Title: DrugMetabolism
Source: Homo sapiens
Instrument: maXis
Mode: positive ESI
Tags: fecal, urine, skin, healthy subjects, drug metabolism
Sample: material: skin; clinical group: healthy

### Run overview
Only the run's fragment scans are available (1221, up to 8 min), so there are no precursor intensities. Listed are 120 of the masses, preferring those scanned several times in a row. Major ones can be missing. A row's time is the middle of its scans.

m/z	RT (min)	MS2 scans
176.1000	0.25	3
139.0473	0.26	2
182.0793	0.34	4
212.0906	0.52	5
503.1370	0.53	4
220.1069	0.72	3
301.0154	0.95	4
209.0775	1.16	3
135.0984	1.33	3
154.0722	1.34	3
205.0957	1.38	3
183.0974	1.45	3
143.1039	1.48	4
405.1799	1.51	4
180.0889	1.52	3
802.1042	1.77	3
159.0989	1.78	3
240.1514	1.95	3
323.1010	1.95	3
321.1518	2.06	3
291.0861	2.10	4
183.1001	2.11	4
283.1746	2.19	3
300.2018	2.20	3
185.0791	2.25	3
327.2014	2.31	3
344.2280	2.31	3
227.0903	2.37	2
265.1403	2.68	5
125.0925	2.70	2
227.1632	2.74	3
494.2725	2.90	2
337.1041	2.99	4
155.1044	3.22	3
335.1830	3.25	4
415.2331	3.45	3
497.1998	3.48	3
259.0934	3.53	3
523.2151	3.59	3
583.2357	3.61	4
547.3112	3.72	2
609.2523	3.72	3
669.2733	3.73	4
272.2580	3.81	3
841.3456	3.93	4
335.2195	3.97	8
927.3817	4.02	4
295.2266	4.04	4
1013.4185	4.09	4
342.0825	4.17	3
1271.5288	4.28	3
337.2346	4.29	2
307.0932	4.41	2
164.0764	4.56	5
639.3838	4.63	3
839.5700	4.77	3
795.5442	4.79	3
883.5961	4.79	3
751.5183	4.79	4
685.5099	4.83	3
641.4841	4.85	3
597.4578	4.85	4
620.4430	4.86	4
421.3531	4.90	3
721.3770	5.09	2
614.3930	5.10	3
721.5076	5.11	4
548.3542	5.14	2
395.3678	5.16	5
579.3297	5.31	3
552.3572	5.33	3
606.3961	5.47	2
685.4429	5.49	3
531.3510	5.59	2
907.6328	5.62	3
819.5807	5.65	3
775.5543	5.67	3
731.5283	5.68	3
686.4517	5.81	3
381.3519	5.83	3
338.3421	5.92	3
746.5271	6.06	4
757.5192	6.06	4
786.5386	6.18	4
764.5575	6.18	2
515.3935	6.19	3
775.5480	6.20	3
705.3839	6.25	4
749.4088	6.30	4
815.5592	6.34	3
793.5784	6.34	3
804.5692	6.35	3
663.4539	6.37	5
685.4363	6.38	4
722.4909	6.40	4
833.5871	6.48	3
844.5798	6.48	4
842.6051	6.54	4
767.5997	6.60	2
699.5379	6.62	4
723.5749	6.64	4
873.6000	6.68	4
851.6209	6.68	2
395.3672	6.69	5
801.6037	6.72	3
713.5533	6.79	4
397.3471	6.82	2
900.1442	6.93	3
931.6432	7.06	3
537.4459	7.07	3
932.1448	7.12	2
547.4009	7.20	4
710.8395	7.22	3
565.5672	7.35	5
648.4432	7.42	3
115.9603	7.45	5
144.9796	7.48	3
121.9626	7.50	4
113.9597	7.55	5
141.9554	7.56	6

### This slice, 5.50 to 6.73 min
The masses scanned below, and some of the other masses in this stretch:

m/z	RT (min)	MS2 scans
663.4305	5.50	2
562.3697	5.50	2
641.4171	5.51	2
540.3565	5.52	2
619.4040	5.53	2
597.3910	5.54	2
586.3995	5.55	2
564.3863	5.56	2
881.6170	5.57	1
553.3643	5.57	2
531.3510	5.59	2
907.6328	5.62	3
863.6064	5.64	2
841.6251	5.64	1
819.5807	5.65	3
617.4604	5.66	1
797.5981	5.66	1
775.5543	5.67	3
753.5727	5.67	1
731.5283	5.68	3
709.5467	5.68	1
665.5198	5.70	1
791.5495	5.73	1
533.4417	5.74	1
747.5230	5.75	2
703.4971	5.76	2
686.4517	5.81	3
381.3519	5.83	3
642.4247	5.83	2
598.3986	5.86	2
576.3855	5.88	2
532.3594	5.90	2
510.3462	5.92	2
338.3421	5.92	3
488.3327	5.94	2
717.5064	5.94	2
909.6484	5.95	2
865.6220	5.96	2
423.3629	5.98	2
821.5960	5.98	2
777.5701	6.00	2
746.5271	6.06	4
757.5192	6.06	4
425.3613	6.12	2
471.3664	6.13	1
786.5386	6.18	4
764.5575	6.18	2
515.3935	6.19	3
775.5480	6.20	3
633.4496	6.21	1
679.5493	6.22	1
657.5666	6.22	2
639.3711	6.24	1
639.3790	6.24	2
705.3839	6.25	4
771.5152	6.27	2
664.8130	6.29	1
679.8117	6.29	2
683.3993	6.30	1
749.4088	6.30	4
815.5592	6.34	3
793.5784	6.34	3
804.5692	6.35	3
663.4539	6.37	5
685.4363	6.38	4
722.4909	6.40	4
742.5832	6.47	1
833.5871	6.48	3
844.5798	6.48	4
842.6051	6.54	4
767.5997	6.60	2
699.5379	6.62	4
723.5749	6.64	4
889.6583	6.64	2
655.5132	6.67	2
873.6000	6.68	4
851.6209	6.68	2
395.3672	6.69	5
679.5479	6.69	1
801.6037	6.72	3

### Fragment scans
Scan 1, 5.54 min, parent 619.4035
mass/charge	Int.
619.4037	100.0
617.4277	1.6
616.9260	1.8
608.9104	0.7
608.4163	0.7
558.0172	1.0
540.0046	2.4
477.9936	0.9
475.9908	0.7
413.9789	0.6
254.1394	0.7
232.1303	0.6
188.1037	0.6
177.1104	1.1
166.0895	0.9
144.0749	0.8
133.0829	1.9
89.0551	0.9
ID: Best ion formula, uncertain: C39H55O6+. This spectrum alone may not be enough to confirm it.

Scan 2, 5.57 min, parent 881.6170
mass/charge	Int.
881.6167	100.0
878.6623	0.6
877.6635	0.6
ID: Best ion formula, uncertain: C44H90NaO15+. This ion alone may not settle the call.

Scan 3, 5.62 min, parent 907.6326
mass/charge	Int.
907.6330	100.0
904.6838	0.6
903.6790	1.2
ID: Best ion formula, uncertain: C46H92NaO15+. This ion alone may not settle the call.

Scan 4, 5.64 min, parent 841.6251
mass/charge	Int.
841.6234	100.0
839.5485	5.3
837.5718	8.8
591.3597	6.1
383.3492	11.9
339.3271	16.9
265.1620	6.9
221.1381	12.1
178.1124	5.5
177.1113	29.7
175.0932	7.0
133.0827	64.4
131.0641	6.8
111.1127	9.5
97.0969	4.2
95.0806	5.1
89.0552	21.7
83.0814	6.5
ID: Best ion formula, uncertain: C44H89O14+.

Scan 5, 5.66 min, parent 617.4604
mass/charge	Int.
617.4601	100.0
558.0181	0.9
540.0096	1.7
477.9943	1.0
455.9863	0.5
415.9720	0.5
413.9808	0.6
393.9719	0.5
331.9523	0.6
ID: Best ion formula, uncertain: C32H66NaO9+. This ion alone may not settle the call.

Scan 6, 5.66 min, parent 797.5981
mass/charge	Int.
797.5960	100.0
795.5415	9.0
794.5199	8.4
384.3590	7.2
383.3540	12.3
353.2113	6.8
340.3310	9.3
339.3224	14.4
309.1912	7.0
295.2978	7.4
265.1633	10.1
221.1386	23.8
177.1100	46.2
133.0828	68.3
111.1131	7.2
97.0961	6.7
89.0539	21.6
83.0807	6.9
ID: Formula: undetermined. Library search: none.

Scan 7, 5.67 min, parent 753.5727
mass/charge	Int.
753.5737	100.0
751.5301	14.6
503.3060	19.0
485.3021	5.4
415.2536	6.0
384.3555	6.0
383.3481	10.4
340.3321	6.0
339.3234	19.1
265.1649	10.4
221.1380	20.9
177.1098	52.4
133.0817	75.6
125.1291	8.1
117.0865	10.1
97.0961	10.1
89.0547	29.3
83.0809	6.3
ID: Best ion formula, uncertain: C40H81O12+.

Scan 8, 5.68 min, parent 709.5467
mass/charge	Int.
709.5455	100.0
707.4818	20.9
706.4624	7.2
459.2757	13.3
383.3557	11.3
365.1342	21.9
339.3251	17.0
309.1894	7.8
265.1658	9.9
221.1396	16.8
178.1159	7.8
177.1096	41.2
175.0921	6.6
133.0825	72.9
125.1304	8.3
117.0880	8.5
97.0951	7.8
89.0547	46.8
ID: Likely formula C38H76O11 ([M+H]+, ion C38H77O11+).

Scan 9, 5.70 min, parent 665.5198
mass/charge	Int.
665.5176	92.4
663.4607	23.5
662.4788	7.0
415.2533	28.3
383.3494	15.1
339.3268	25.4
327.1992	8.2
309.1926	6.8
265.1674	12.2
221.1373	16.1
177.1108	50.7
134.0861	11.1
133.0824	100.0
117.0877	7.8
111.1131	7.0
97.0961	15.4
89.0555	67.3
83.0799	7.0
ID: Best ion formula, uncertain: C36H73O10+. Much of the strong signal is not assigned to this ion.

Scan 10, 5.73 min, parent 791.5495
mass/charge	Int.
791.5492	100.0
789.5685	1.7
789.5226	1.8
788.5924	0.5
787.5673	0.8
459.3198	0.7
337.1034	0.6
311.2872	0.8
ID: Best ion formula, uncertain: C44H81NaO8P+. This ion alone may not settle the call.

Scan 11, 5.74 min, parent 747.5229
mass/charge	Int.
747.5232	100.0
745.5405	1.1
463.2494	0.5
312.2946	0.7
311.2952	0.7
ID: Best ion formula, uncertain: C38H76NaO12+. This ion alone may not settle the call.

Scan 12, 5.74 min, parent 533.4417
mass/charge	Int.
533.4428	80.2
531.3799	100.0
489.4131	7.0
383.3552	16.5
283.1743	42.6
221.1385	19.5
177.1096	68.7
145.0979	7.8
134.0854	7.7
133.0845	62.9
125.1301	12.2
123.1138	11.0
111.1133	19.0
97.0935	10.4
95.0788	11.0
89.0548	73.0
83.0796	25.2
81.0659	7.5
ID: Likely formula C30H60O7 ([M+H]+, ion C30H61O7+).

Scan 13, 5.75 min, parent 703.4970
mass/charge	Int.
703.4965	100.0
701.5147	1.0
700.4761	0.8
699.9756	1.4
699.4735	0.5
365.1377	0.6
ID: Ion formula C36H72NaO11+; adduct and structure open. This ion alone may not settle the call.

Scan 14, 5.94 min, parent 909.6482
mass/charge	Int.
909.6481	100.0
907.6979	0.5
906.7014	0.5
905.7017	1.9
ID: Best ion formula, uncertain: C46H94NaO15+. This ion alone may not settle the call.

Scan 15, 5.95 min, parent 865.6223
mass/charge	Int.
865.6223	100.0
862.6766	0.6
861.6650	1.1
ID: Best ion formula, uncertain: C44H90NaO14+. This ion alone may not settle the call.

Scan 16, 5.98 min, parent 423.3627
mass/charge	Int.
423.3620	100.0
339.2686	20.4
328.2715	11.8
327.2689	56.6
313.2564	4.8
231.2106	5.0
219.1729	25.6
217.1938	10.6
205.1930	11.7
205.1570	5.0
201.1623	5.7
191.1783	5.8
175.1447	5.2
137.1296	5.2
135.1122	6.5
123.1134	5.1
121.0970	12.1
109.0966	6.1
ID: Best ion formula, uncertain: C30H47O+. (p = 0.88).
Peak assignments:
191.1783: C14H23+
201.1623: C15H21+
205.1570: C14H21O+
205.1930: C15H25+
217.1938: C16H25+
219.1729: C15H23O+
231.2106: C17H27+
327.2689: C23H35O+
339.2686: C24H35O+
423.3620: C30H47O+ precursor

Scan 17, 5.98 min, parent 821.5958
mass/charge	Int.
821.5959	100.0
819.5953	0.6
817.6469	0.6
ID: Best ion formula, uncertain: C42H86NaO13+. This ion alone may not settle the call.

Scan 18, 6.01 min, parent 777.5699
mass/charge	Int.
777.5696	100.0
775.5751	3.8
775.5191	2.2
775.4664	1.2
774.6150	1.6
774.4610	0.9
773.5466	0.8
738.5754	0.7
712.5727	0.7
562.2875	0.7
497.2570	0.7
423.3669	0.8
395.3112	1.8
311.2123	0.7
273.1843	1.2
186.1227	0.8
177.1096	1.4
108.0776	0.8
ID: Best ion formula, uncertain: C40H82NaO12+. This ion alone may not settle the call.

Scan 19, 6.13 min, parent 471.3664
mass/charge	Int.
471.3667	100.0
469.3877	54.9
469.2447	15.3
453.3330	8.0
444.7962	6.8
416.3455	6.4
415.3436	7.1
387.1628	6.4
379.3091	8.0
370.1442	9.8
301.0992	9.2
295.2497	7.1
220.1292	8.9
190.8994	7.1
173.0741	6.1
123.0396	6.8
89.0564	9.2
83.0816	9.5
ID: Best ion formula, uncertain: C27H51O6+. This scan alone may not settle the call.

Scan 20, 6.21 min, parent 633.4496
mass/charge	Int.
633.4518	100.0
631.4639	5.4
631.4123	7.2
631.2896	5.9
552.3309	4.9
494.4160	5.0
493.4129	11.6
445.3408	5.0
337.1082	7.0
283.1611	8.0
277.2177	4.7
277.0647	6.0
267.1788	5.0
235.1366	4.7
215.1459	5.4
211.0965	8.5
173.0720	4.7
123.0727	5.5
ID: Best ion formula, uncertain: C39H62NaO5+. This ion alone may not settle the call.

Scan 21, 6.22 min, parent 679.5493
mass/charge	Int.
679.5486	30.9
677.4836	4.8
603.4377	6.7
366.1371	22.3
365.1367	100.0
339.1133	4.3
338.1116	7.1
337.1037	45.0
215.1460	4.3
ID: Best ion formula, uncertain: C39H76NaO7+. This ion alone may not settle the call.

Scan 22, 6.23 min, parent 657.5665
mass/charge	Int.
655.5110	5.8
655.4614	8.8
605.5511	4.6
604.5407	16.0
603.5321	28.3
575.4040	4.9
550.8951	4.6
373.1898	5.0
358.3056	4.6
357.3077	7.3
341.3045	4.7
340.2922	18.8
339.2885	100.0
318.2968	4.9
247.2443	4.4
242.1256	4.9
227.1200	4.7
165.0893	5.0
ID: Best ion formula, uncertain: C39H77O7+. (p = 0.80).
Peak assignments:
165.0893: C10H13O2+
339.2885: C21H39O3+
341.3045: C21H41O3+
603.5321: C39H71O4+

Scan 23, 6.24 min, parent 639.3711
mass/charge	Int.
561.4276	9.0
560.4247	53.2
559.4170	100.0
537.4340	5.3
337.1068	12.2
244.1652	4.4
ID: Best ion formula, uncertain: C29H60NaO11S+. This scan alone may not settle the call. (p = 0.53).
Peak assignments:
559.4170: C29H60NaO8+

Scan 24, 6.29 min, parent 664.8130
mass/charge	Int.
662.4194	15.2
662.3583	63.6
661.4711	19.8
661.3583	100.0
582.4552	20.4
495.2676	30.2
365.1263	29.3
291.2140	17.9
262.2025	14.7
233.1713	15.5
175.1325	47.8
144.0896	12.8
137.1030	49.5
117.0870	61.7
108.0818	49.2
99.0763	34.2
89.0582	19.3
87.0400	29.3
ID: Fragments with one fitting formula: 108.0818 C7H10N+, 89.0582 C4H9O2+. Formula: undetermined. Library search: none.

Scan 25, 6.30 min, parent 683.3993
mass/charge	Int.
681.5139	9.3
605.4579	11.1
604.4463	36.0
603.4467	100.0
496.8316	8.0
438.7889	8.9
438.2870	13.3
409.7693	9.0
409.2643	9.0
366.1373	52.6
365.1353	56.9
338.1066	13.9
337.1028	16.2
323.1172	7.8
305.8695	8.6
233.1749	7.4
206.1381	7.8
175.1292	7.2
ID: Best ion formula, uncertain: C31H64NaO12S+. This scan alone may not settle the call.

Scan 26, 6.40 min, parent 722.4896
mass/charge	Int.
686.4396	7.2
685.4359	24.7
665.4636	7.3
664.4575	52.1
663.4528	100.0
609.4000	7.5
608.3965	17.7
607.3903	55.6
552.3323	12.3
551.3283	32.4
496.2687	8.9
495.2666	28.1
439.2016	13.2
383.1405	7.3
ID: Best ion formula, uncertain: C44H69NO5P+. (p = 0.58).
Peak assignments:
439.2016: C26H32O4P+
495.2666: C30H40O4P+
551.3283: C34H48O4P+
607.3903: C38H56O4P+
663.4528: C42H64O4P+

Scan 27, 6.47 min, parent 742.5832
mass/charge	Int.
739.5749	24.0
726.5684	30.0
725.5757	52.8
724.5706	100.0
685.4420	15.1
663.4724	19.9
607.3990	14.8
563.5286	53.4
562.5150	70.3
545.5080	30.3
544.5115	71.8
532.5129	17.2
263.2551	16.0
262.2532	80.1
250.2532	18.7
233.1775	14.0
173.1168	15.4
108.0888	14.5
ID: Likely formula C42H79NO9 ([M+H]+, ion C42H80NO9+). (p = 0.94). Likely class: Sphingolipids.
Peak assignments:
173.1168: C9H17O3+
250.2532: C17H32N+
262.2532: C18H32N+
544.5115: C36H66NO2+
562.5150: C36H68NO3+
724.5706: C42H78NO8+

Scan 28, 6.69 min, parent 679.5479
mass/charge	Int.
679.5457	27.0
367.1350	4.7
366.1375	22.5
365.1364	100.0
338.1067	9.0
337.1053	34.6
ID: Formula only (level 4): C37H68F2N8O, [M+H]+.

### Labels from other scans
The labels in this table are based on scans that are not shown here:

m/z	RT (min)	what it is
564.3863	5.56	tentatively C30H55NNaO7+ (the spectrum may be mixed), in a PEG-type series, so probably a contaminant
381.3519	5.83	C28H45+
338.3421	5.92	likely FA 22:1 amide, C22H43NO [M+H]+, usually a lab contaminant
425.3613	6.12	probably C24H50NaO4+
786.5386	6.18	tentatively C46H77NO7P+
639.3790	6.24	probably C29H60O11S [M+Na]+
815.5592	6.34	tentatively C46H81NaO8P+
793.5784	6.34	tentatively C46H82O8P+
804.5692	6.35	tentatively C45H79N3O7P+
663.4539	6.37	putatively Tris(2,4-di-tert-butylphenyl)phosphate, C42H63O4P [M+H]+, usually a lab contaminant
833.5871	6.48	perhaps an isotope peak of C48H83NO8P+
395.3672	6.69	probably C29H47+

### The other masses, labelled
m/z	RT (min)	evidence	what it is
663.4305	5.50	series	probably an ethoxylated polymer, one of a series with steps of C2H4O
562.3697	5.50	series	probably an ethoxylated polymer, one of a series with steps of C2H4O
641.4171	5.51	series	probably an ethoxylated polymer, one of a series with steps of C2H4O
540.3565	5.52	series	probably an ethoxylated polymer, one of a series with steps of C2H4O
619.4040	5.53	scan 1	tentatively C39H55O6+, in a PEG-type series, so probably a contaminant
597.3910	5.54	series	probably an ethoxylated polymer, one of a series with steps of C2H4O
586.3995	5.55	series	probably an ethoxylated polymer, one of a series with steps of C2H4O
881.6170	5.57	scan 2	tentatively C44H90NaO15+
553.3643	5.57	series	probably an ethoxylated polymer, one of a series with steps of C2H4O
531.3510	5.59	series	probably an ethoxylated polymer, one of a series with steps of C2H4O
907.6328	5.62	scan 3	tentatively C46H92NaO15+, in a PEG-type series, so probably a contaminant
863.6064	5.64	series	probably an ethoxylated polymer, one of a series with steps of C2H4O
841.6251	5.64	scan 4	tentatively C44H89O14+
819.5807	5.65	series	probably an ethoxylated polymer, one of a series with steps of C2H4O
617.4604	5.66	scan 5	tentatively C32H66NaO9+
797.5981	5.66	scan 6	unknown
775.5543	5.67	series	probably an ethoxylated polymer, one of a series with steps of C2H4O
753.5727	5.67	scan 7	tentatively C40H81O12+
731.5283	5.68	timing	probably [M+Na]+ of the molecule that gives 709.5467 (C38H76O11)
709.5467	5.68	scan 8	probably C38H76O11 [M+H]+
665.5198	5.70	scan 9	tentatively C36H73O10+ (the spectrum may be mixed)
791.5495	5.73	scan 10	tentatively C44H81NaO8P+
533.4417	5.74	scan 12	probably C30H60O7 [M+H]+
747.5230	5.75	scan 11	tentatively C38H76NaO12+
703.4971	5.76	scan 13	probably C36H72NaO11+
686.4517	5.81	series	probably an ethoxylated polymer, one of a series with steps of C2H4O
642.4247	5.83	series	probably an ethoxylated polymer, one of a series with steps of C2H4O
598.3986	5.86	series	probably an ethoxylated polymer, one of a series with steps of C2H4O
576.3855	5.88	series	probably an ethoxylated polymer, one of a series with steps of C2H4O
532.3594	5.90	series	probably an ethoxylated polymer, one of a series with steps of C2H4O
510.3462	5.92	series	probably an ethoxylated polymer, one of a series with steps of C2H4O
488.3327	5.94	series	probably an ethoxylated polymer, one of a series with steps of C2H4O
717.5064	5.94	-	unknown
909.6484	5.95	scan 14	tentatively C46H94NaO15+
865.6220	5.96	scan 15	tentatively C44H90NaO14+
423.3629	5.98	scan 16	tentatively C30H47O+
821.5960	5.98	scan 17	tentatively C42H86NaO13+
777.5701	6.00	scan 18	tentatively C40H82NaO12+
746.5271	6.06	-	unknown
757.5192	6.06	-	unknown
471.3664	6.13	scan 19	tentatively C27H51O6+
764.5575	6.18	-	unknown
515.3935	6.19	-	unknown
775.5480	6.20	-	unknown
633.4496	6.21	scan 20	tentatively C39H62NaO5+
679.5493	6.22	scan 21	tentatively C39H76NaO7+
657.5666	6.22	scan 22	tentatively C39H77O7+
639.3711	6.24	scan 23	tentatively C29H60NaO11S+
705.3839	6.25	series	probably an ethoxylated polymer, one of a series with steps of C2H4O
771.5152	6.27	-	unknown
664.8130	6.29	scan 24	unknown
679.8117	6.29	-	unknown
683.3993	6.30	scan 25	tentatively C31H64NaO12S+
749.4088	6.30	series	probably an ethoxylated polymer, one of a series with steps of C2H4O
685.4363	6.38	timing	probably [M+Na]+ of the molecule that gives 663.4539 (putatively Tris(2,4-di-tert-butylphenyl)phosphate), usually a lab contaminant
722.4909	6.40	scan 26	tentatively C44H69NO5P+
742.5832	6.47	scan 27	probably C42H79NO9 [M+H]+
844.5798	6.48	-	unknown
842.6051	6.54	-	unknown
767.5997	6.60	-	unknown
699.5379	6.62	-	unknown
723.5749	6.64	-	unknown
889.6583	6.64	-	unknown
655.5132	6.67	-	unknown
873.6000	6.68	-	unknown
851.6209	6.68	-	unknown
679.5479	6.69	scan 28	probably C37H68F2N8O [M+H]+
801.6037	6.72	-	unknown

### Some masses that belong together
- At 5.68 min, 2 masses probably come from one molecule, C38H76O11: 709.5467 [M+H]+ and 731.5283 [M+Na]+.
- At 6.37 min, 2 masses probably come from one molecule, putatively Tris(2,4-di-tert-butylphenyl)phosphate (C42H63O4P), usually a lab contaminant: 663.4539 [M+H]+ and 685.4363 [M+Na]+.